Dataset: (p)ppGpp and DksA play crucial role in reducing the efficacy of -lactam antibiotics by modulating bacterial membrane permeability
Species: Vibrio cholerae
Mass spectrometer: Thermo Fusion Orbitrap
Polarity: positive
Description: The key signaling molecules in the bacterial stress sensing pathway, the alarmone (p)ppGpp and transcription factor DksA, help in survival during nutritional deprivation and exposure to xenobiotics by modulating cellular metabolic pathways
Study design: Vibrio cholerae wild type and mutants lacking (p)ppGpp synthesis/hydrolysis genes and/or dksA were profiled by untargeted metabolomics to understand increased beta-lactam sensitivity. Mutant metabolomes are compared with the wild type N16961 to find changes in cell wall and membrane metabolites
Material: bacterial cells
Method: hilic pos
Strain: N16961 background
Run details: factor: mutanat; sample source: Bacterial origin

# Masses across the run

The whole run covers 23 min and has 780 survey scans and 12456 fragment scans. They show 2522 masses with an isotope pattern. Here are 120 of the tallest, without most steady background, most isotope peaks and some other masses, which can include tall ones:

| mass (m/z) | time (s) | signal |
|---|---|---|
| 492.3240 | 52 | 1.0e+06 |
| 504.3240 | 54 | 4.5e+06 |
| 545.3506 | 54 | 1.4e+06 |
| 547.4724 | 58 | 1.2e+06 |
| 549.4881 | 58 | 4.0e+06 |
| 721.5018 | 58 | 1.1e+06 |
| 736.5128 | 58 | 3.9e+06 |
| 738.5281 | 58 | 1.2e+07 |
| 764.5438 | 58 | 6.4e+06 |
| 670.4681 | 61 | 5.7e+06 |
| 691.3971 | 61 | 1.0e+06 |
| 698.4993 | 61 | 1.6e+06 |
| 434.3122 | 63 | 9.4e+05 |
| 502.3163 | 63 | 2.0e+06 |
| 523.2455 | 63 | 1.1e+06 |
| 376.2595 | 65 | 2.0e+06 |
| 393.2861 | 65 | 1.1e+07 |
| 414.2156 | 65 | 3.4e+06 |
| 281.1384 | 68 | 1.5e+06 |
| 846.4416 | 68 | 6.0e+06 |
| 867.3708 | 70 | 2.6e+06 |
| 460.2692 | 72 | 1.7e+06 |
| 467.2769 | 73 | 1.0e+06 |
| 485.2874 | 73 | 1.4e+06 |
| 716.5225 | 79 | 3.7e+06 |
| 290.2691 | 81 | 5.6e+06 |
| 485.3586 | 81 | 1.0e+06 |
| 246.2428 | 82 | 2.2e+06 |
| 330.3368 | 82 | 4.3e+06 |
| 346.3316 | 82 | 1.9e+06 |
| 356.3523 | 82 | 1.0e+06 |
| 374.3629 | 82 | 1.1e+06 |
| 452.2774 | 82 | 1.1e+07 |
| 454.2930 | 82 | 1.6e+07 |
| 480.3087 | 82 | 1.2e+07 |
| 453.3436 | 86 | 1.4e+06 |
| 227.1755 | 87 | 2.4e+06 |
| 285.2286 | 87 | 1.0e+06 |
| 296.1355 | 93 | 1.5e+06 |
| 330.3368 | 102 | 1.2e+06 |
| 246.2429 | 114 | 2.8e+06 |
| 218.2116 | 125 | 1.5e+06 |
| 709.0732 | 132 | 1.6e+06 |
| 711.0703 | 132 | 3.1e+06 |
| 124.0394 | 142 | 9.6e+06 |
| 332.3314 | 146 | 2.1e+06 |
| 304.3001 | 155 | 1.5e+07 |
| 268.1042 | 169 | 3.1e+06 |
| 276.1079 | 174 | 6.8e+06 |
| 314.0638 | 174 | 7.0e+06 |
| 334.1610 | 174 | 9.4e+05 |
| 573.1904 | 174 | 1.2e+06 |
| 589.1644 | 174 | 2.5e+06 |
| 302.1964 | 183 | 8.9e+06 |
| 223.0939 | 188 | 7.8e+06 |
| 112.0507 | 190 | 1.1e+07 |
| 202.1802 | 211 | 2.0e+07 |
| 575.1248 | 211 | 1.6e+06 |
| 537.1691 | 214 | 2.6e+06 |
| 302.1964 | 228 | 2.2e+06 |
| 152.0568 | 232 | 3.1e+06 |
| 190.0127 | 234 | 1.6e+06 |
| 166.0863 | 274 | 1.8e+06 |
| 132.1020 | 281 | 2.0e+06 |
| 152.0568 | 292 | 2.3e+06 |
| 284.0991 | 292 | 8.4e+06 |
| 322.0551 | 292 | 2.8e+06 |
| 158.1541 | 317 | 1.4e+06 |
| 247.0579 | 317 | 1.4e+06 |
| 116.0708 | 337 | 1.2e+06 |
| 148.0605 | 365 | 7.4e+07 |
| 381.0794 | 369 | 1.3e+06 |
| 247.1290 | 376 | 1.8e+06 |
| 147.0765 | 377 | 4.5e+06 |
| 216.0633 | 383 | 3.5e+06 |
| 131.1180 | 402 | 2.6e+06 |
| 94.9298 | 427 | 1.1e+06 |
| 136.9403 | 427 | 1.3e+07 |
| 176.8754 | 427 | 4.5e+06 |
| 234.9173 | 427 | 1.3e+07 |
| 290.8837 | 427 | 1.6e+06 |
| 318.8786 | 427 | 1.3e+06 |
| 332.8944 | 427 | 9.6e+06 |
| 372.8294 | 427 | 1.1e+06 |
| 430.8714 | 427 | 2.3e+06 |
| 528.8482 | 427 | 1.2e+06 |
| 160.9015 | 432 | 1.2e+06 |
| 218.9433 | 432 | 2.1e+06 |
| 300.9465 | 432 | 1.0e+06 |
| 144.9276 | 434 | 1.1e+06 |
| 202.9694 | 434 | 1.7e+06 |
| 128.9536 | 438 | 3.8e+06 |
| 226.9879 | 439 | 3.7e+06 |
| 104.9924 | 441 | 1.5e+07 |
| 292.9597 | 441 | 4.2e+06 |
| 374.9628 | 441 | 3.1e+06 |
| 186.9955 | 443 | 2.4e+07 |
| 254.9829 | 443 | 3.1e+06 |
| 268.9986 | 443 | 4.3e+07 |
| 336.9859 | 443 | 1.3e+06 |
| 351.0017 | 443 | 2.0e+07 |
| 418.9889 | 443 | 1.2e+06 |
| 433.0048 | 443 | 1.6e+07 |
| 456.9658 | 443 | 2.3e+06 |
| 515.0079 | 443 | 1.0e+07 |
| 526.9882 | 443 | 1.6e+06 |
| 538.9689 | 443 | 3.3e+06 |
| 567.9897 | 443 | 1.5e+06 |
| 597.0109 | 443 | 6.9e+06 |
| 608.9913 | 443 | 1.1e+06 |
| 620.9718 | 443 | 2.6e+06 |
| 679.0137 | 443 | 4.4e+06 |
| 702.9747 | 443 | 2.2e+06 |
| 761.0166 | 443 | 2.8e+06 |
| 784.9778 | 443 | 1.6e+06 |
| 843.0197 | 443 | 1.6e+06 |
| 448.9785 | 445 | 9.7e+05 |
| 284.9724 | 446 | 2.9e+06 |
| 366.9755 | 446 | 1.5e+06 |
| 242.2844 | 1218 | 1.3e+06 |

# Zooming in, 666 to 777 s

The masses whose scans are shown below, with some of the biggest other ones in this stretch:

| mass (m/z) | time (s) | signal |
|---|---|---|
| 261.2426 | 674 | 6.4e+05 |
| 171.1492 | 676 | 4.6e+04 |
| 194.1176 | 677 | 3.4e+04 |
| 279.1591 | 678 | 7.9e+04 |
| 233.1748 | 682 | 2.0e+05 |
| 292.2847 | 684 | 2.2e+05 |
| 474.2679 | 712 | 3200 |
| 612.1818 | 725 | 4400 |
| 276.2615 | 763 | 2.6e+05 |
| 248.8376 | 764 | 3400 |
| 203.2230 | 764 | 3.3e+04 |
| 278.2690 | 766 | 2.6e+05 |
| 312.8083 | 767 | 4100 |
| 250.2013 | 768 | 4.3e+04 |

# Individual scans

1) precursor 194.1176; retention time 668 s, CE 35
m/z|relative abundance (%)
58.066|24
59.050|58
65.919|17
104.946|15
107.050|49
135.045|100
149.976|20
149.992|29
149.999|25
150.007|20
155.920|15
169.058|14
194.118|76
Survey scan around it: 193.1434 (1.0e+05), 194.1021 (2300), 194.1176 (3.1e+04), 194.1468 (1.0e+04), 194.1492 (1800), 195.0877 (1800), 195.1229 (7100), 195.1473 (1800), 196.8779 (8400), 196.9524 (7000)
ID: Composition C11H16NO2+; not identified further.
Peak formulas, by exact mass: m/z 194.118 C11H16NO2+ (precursor) | m/z 135.045 C8H7O2+ loss of C3H9N | m/z 107.050 C7H7O+ loss of C4H9NO | m/z 59.050 C3H7O+ loss of C8H9NO | m/z 58.066 C3H8N+ loss of C8H8O2
Ranked candidates for C11H16NO2 [M]+: (4-carboxyphenyl)methyl-trimethylazanium, C[N+](C)(C)Cc1ccc(C(=O)O)cc1, p=0.30 | not listed, p=0.70

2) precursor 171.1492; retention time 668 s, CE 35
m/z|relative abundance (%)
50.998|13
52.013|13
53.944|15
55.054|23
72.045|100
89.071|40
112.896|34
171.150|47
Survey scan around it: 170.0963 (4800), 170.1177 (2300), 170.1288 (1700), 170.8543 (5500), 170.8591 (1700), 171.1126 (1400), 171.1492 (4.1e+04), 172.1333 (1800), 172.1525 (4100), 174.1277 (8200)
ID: Likely formula C9H18N2O ([M+H]+, ion C9H19N2O+).
Peak formulas, by exact mass: m/z 171.150 C9H19N2O+ (precursor) | m/z 89.071 C3H9N2O+ loss of C6H10 | m/z 72.045 C3H6NO+ loss of C6H13N | m/z 55.054 C4H7+ loss of C5H12N2O
Ranked candidates for C9H18N2O [M+H]+: 3-Cyclohexyl-1,1-dimethylurea, CN(C)C(=O)NC1CCCCC1, p=0.25 | not listed, p=0.75

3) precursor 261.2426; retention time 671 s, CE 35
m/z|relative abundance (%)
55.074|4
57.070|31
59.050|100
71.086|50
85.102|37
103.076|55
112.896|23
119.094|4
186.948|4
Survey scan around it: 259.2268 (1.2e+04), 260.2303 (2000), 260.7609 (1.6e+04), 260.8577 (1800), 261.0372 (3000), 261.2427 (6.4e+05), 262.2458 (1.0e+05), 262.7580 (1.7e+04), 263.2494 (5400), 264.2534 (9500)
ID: Likely formula C15H32O3 ([M+H]+, ion C15H33O3+). Likely class: Organooxygen compounds.
Peak formulas, by exact mass: m/z 103.076 C5H11O2+ loss of C10H22O | m/z 85.102 C6H13+ loss of C9H20O3 | m/z 71.086 C5H11+ loss of C10H22O3 | m/z 59.050 C3H7O+ | m/z 57.070 C4H9+
Ranked candidates for C15H32O3 [M+H]+: 1-[2-(2-methoxyethoxy)ethoxy]decane, CCCCCCCCCCOCCOCCOC, p=0.45 | not listed, p=0.55

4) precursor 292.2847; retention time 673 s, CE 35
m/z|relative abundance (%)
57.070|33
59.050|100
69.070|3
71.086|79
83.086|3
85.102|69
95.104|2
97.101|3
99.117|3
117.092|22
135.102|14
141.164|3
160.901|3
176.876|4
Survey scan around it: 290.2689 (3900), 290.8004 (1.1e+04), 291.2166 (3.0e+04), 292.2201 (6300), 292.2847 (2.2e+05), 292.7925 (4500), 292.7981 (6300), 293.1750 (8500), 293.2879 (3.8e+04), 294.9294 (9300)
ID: Likely formula C16H34O3 ([M+NH4]+, ion C16H38NO3+).
Peak formulas, by exact mass: m/z 135.102 C6H15O3+ loss of C10H23N | m/z 117.092 C6H13O2+ | m/z 85.102 C6H13+ | m/z 71.086 C5H11+ | m/z 59.050 C3H7O+ | m/z 57.070 C4H9+

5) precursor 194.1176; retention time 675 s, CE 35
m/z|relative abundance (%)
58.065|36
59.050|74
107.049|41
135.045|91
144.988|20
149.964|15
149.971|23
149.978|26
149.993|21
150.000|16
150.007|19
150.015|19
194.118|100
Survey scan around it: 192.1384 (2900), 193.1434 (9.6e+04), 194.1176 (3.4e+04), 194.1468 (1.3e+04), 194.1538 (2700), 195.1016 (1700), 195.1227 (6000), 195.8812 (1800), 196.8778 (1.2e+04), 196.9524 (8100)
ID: Composition C11H16NO2+; not identified further.
Peak formulas, by exact mass: m/z 194.118 C11H16NO2+ (precursor) | m/z 135.045 C8H7O2+ loss of C3H9N | m/z 107.049 C7H7O+ loss of C4H9NO | m/z 59.050 C3H7O+ loss of C8H9NO | m/z 58.065 C3H8N+ loss of C8H8O2
Ranked candidates for C11H16NO2 [M]+: (4-carboxyphenyl)methyl-trimethylazanium, C[N+](C)(C)Cc1ccc(C(=O)O)cc1, p=0.30 | not listed, p=0.70

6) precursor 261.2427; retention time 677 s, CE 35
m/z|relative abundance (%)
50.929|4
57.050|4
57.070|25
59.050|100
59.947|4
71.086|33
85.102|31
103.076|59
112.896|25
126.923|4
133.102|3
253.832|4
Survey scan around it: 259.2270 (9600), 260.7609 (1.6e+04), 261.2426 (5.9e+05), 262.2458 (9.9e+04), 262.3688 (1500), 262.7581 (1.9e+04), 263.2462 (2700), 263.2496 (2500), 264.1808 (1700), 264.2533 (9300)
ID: Likely formula C15H32O3 ([M+H]+, ion C15H33O3+). Likely class: Organooxygen compounds.
Peak formulas, by exact mass: m/z 103.076 C5H11O2+ loss of C10H22O | m/z 85.102 C6H13+ loss of C9H20O3 | m/z 71.086 C5H11+ loss of C10H22O3 | m/z 59.050 C3H7O+ | m/z 57.070 C4H9+
Ranked candidates for C15H32O3 [M+H]+: 1-[2-(2-methoxyethoxy)ethoxy]decane, CCCCCCCCCCOCCOCCOC, p=0.45 | not listed, p=0.55

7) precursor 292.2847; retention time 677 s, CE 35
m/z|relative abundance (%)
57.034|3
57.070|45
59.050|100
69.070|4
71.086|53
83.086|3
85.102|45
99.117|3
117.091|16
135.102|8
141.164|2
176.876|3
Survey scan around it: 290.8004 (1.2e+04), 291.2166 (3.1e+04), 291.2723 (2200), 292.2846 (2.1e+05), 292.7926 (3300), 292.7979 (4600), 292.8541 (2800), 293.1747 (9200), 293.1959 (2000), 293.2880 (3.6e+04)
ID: Likely formula C16H34O3 ([M+NH4]+, ion C16H38NO3+).
Peak formulas, by exact mass: m/z 135.102 C6H15O3+ loss of C10H23N | m/z 117.091 C6H13O2+ | m/z 85.102 C6H13+ | m/z 71.086 C5H11+ | m/z 59.050 C3H7O+ | m/z 57.070 C4H9+

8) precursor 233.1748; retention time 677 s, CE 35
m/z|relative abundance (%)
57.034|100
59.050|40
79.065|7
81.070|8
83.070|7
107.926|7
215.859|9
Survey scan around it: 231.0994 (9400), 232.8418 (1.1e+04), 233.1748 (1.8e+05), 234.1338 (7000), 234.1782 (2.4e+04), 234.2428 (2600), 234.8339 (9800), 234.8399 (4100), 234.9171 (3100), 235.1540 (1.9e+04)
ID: Composition C12H25O4+; not identified further.
Peak formulas, by exact mass: m/z 81.070 C6H9+ | m/z 59.050 C3H7O+ loss of C9H18O3 | m/z 57.034 C3H5O+ loss of C9H20O3
Ranked candidates: C=CCOCC(C)OCC(C)OCC(C)O as [M+H]+, p=0.05 | Tetrapropylene glycol, CC(O)COC(C)COC(C)COC(C)CO as [M+H-H2O]+, p=0.05 | not listed, p=0.90

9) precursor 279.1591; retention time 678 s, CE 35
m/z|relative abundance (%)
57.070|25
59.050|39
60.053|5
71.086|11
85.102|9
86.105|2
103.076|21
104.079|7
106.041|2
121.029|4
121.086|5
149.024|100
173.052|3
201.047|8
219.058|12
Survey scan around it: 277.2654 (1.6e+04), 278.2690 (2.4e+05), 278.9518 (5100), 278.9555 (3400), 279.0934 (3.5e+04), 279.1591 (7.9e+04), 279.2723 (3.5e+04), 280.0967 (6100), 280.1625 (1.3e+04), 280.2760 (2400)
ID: Composition C16H23O4+; not identified further. Likely class: Benzene and substituted derivatives.
Peak formulas, by exact mass: m/z 149.024 C8H5O3+ loss of C8H18O | m/z 121.086 C5H13O3+ loss of C11H10O | m/z 121.029 C7H5O2+ loss of C9H18O2 | m/z 103.076 C5H11O2+ loss of C11H12O2 | m/z 85.102 C6H13+ loss of C10H10O4 | m/z 71.086 C5H11+ | m/z 59.050 C3H7O+ | m/z 57.070 C4H9+

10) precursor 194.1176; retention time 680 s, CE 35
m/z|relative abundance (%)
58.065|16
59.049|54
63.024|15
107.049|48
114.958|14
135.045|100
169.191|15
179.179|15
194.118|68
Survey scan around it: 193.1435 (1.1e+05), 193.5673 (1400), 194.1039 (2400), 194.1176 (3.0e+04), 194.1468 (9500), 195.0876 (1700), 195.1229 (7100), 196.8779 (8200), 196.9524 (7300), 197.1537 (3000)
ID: Composition C11H16NO2+; not identified further.
Peak formulas, by exact mass: m/z 194.118 C11H16NO2+ (precursor) | m/z 135.045 C8H7O2+ loss of C3H9N | m/z 107.049 C7H7O+ loss of C4H9NO | m/z 63.024 C5H3+ loss of C6H13NO2 | m/z 59.049 C3H7O+ loss of C8H9NO | m/z 58.065 C3H8N+ loss of C8H8O2
Ranked candidates for C11H16NO2 [M]+: (4-carboxyphenyl)methyl-trimethylazanium, C[N+](C)(C)Cc1ccc(C(=O)O)cc1, p=0.33 | not listed, p=0.67

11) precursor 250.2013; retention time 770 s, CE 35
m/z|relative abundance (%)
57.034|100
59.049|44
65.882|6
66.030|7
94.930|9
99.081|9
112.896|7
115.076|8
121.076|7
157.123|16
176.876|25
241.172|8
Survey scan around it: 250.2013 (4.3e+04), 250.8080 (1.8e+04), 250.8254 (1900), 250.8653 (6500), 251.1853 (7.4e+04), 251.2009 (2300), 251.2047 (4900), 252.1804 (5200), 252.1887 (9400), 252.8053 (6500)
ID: Ion formula probably C12H28NO4+.
Peak formulas, by exact mass: m/z 157.123 C9H17O2+ | m/z 115.076 C6H11O2+ | m/z 99.081 C6H11O+ | m/z 59.049 C3H7O+ loss of C9H21NO3 | m/z 57.034 C3H5O+
Ranked candidates for C12H24O4 [M+NH4]+: C=CCOCC(C)OCC(C)OCC(C)O, p=0.31 | 2-[2-(2-prop-2-enoxypropoxy)propoxy]propan-1-ol, C=CCOC(C)COC(C)COC(C)CO, p=0.05 | not listed, p=0.64

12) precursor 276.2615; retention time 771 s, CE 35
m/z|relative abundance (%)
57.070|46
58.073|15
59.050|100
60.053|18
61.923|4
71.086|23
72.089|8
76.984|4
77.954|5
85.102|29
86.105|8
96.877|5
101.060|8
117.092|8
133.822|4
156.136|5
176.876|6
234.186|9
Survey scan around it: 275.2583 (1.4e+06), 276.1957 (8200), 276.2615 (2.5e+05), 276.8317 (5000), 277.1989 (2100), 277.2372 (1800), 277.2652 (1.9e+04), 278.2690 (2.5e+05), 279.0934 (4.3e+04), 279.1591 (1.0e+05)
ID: Likely formula C16H34O3 ([M+H]+, ion C16H35O3+). The selected precursor is its M+1 isotope peak.

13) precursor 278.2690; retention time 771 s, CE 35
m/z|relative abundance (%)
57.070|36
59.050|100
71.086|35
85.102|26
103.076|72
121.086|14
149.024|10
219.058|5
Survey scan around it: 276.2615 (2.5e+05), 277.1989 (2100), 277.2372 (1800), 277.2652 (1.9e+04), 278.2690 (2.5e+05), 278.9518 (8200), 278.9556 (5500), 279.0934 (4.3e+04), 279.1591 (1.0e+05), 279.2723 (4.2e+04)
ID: Tentatively 1-[2-(2-methoxyethoxy)ethoxy]decane, CCCCCCCCCCOCCOCCOC or a related isomer (C15H32O3, [M+NH4]+). Likely class: Organooxygen compounds.
Peak formulas, by exact mass: m/z 121.086 C5H13O3+ loss of C10H23N | m/z 103.076 C5H11O2+ | m/z 85.102 C6H13+ | m/z 71.086 C5H11+ | m/z 59.050 C3H7O+ | m/z 57.070 C4H9+

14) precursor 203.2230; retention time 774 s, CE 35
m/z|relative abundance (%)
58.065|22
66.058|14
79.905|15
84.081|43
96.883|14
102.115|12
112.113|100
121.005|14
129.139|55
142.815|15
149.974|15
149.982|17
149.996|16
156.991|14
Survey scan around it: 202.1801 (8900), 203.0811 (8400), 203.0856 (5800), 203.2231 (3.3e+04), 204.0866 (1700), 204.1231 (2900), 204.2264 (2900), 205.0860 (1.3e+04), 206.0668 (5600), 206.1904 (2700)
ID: Composition C10H27N4+; not identified further. A better scan would help confirm this. Some main peaks are unassigned, so the spectrum may be mixed.

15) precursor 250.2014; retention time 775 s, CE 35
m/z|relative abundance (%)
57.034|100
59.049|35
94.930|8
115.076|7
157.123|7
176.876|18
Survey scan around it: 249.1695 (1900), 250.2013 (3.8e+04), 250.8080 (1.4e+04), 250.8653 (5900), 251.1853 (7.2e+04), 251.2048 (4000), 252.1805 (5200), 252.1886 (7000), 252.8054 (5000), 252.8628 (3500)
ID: Ion formula probably C12H28NO4+.
Peak formulas, by exact mass: m/z 157.123 C9H17O2+ | m/z 115.076 C6H11O2+ | m/z 59.049 C3H7O+ loss of C9H21NO3 | m/z 57.034 C3H5O+
Ranked candidates for C12H24O4 [M+NH4]+: C=CCOCC(C)OCC(C)OCC(C)O, p=0.31 | 2-[2-(2-prop-2-enoxypropoxy)propoxy]propan-1-ol, C=CCOC(C)COC(C)COC(C)CO, p=0.05 | not listed, p=0.64

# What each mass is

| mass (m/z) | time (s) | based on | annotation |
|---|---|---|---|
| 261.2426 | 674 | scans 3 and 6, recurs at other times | probably C15H32O3 [M+H]+ (perhaps background, or a peak's tail) |
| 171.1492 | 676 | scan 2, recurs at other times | probably C9H18N2O [M+H]+ (perhaps background, or a peak's tail) |
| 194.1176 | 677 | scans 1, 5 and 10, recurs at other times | C11H16NO2+ (perhaps background, or a peak's tail) |
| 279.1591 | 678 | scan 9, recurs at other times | C16H23O4+ (perhaps background, or a peak's tail) |
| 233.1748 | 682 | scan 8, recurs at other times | C12H25O4+ (perhaps background, or a peak's tail) |
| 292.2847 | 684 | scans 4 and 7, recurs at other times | probably C16H34O3 [M+NH4]+ (perhaps background, or a peak's tail) |
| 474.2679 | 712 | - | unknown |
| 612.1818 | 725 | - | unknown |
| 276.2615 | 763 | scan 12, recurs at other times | perhaps an isotope peak of C16H35O3+ (perhaps background, or a peak's tail) |
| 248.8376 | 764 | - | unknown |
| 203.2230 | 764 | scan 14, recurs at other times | probably C10H27N4+ (the spectrum may be mixed) (perhaps background, or a peak's tail) |
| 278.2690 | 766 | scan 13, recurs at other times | tentatively 1-[2-(2-methoxyethoxy)ethoxy]decane or an isomer, C15H32O3 [M+NH4]+, usually a lab contaminant (perhaps background, or a peak's tail) |
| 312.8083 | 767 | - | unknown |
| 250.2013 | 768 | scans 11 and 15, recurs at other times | tentatively C12H28NO4+ (perhaps background, or a peak's tail) |